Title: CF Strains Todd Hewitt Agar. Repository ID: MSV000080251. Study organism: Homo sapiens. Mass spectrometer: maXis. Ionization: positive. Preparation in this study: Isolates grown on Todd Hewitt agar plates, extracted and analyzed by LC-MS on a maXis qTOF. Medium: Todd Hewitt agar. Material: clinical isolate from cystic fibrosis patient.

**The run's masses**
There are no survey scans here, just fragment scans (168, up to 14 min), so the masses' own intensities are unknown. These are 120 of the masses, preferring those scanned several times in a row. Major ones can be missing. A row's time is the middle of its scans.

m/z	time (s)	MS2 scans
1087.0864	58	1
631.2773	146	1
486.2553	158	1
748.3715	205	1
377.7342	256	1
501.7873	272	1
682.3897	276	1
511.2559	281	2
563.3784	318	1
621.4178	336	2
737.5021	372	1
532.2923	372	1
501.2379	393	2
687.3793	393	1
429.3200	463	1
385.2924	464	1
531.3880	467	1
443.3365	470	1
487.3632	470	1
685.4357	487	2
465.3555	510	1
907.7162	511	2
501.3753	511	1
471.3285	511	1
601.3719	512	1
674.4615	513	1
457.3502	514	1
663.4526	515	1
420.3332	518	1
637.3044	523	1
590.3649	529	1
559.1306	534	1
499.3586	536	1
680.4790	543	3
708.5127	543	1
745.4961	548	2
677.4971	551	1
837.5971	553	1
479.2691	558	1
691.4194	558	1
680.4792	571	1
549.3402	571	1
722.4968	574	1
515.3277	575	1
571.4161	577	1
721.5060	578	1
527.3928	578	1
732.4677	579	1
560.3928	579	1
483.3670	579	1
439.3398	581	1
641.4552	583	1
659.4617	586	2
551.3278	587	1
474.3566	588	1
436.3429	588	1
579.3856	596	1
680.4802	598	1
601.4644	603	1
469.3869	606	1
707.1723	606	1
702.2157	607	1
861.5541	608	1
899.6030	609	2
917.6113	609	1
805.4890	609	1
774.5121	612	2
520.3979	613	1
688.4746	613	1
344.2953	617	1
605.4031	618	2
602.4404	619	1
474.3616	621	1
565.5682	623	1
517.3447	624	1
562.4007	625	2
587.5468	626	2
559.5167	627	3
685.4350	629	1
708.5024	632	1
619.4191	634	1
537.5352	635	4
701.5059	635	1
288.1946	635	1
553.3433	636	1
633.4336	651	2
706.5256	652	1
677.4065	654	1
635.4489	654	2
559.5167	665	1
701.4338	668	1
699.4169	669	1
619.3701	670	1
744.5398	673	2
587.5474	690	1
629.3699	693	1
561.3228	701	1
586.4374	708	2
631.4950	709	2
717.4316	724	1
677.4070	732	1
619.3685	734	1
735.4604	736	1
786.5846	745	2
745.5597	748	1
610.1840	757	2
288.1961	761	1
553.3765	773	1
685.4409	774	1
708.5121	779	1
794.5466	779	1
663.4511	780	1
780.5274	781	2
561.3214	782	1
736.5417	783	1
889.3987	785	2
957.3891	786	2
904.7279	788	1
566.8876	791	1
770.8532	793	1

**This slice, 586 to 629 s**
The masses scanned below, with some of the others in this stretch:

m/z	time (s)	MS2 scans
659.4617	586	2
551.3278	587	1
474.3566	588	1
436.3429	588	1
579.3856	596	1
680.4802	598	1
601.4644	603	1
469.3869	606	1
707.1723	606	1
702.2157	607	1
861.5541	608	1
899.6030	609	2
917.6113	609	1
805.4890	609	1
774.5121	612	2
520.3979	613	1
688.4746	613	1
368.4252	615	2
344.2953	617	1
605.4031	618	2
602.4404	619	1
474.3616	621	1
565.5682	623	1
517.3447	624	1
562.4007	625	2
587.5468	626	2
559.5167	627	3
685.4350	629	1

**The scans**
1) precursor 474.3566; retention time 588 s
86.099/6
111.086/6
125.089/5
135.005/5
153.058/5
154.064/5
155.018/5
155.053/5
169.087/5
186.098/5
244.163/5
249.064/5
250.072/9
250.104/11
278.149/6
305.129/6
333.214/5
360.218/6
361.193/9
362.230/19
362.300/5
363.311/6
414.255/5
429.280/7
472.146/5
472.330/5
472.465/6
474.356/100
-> Tentative composition C29H48NO4+.

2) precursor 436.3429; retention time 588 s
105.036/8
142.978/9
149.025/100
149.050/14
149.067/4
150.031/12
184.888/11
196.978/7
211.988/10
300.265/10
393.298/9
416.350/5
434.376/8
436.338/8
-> Tentative composition C26H46NO4+.

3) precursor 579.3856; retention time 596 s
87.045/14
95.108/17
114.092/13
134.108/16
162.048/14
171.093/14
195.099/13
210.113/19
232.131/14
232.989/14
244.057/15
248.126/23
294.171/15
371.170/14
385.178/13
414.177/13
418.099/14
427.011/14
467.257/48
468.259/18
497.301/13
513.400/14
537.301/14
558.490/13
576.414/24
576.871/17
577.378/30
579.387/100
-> By mass alone: 114.092 C6H12NO+. No formula scored well. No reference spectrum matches.

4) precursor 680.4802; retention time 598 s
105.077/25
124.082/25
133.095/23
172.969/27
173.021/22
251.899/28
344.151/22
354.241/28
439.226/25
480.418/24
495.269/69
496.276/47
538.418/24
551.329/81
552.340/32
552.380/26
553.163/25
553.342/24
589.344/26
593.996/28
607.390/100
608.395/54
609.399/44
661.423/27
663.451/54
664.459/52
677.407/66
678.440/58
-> Tentative composition C42H67NO4P+.

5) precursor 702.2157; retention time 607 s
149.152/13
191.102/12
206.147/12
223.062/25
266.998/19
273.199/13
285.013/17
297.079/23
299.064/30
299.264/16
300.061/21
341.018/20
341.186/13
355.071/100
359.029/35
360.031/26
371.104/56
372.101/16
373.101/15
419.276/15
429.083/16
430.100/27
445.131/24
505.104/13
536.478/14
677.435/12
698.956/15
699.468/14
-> Likely siloxane background ion. A better scan would help confirm this.

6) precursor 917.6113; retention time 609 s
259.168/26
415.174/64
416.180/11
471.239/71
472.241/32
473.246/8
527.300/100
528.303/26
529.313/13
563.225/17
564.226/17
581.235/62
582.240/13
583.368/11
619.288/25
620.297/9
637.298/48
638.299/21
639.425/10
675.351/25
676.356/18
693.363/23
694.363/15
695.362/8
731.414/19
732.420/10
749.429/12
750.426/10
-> Tentatively CC(C)(C)c1cc(CCC(=O)OCC(CO)(COC(=O)CCc2cc(C(C)(C)C)c(O)c(C(C)(C)C)c2)COC(=O)CCc2cc(C(C)(C)C)c(O)c(C(C)(C)C)c2)cc(C(C)(C)C)c1O (C56H84O10, [M+H]+). A better scan would help confirm this.
Assigned peaks: 749.429: C44H61O10+; 731.414: C44H59O9+; 693.363: C40H53O10+; 675.351: C40H51O9+; 639.425: C39H59O7+; 637.298: C36H45O10+; 619.288: C36H43O9+; 581.235: C32H37O10+; 563.225: C32H35O9+; 529.313: C31H45O7+; 527.300: C31H43O7+; 471.239: C27H35O7+; 415.174: C23H27O7+; 259.168: C17H23O2+
Chance of each structure for C56H84O10 [M+H]+: CC(C)(C)c1cc(CCC(=O)OCC(CO)(COC(=O)CCc2cc(C(C)(C)C)c(O)c(C(C)(C)C)c2)COC(=O)CCc2cc(C(C)(C)C)c(O)c(C(C)(C)C)c2)cc(C(C)(C)C)c1O, p=0.68; other, p=0.32

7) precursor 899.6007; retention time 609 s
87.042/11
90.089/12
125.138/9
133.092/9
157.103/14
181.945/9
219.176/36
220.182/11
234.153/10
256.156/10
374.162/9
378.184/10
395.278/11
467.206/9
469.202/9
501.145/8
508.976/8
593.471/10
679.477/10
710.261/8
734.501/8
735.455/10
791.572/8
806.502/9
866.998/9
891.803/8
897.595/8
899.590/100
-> Tentative composition C56H83O9+. This ion alone may not settle the call.

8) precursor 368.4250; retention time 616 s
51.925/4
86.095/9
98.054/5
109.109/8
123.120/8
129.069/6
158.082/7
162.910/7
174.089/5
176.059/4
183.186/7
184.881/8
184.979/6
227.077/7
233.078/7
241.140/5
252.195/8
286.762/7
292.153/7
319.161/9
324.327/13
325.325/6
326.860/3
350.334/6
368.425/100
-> Tentative composition C25H54N+. A better scan would help confirm this.

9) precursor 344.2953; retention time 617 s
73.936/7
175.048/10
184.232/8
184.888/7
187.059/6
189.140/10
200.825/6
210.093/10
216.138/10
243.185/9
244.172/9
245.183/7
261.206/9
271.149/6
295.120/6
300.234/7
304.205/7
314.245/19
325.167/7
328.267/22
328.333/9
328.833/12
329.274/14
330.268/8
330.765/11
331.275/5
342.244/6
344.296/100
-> Tentative composition C23H38NO+. A better scan would help confirm this.

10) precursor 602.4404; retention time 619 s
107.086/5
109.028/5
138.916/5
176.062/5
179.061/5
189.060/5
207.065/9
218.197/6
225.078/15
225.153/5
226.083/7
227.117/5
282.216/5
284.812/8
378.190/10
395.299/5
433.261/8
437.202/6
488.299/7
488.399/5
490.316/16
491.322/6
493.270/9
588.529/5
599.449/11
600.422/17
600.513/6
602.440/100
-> Tentative composition C34H61NNaO6+. A better scan would help confirm this.

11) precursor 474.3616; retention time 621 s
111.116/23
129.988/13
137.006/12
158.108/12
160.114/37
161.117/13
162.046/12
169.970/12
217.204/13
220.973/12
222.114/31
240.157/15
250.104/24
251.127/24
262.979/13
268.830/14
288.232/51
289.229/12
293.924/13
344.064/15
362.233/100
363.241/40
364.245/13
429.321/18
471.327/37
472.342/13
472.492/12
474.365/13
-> Tentative composition C29H48NO4+. A better scan would help confirm this.
Assigned peaks: 362.233: C21H32NO4+; 288.232: C19H30NO+; 251.127: C14H19O4+; 240.157: C13H22NO3+; 111.116: C8H15+

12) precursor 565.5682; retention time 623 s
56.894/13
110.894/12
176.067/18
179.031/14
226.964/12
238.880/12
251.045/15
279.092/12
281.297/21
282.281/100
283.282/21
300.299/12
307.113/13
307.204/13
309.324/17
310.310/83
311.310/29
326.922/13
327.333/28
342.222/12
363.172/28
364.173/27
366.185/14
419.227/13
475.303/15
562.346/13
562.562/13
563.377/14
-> Composition C36H73N2O2+; not identified further. A better scan would help confirm this. Much of the strong signal is not assigned to this ion.

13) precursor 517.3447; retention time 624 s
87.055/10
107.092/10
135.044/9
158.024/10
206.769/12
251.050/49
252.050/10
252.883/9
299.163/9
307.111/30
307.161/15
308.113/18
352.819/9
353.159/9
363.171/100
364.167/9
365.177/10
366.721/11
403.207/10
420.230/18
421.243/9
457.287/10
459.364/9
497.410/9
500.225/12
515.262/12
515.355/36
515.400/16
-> Composition C31H50O4P+; not identified further. A better scan would help confirm this.

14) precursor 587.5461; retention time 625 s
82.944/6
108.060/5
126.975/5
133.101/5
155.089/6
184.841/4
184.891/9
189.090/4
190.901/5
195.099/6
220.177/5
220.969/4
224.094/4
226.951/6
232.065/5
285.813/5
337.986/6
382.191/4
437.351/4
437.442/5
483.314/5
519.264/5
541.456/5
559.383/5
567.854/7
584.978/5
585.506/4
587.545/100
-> Tentative composition C36H72N2NaO2+. This ion alone may not settle the call.

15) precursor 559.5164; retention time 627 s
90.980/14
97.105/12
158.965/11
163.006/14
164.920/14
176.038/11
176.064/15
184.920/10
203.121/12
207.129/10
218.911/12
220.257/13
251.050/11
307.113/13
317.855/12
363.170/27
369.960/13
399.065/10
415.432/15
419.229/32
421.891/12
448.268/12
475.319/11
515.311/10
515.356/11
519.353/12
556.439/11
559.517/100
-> Tentative composition C34H68N2NaO2+. This ion alone may not settle the call. Much of the strong signal is not assigned to this ion.

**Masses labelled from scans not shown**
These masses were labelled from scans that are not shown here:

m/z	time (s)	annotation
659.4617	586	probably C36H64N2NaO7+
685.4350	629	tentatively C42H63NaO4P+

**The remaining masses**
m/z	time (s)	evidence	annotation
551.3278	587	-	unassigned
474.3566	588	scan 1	tentatively C29H48NO4+
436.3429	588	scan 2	tentatively C26H46NO4+
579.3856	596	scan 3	unassigned
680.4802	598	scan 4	tentatively C42H67NO4P+
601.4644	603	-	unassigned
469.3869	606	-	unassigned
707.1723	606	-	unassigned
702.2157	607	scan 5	probably a siloxane background ion
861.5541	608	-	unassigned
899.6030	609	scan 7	tentatively C56H83O9+
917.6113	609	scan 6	tentatively CC(C)(C)c1cc(CCC(=O)OCC(CO)(COC(=O)CCc2cc(C(C)(C)C)c(O)c(C(C)(C)C)c2)COC(=O)CCc2cc(C(C)(C)C)c(O)c(C(C)(C)C)c2)cc(C(C)(C)C)c1O, C56H84O10 [M+H]+, usually a lab contaminant
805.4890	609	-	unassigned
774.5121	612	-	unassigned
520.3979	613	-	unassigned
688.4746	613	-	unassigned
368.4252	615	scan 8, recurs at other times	tentatively C25H54N+ (perhaps background, or a peak's tail)
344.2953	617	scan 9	tentatively C23H38NO+
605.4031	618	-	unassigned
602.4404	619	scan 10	tentatively C34H61NNaO6+
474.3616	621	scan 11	tentatively C29H48NO4+
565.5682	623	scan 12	probably C36H73N2O2+ (the spectrum may be mixed)
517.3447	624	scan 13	probably C31H50O4P+
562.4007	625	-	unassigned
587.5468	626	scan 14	tentatively C36H72N2NaO2+
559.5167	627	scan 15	tentatively C34H68N2NaO2+ (the spectrum may be mixed)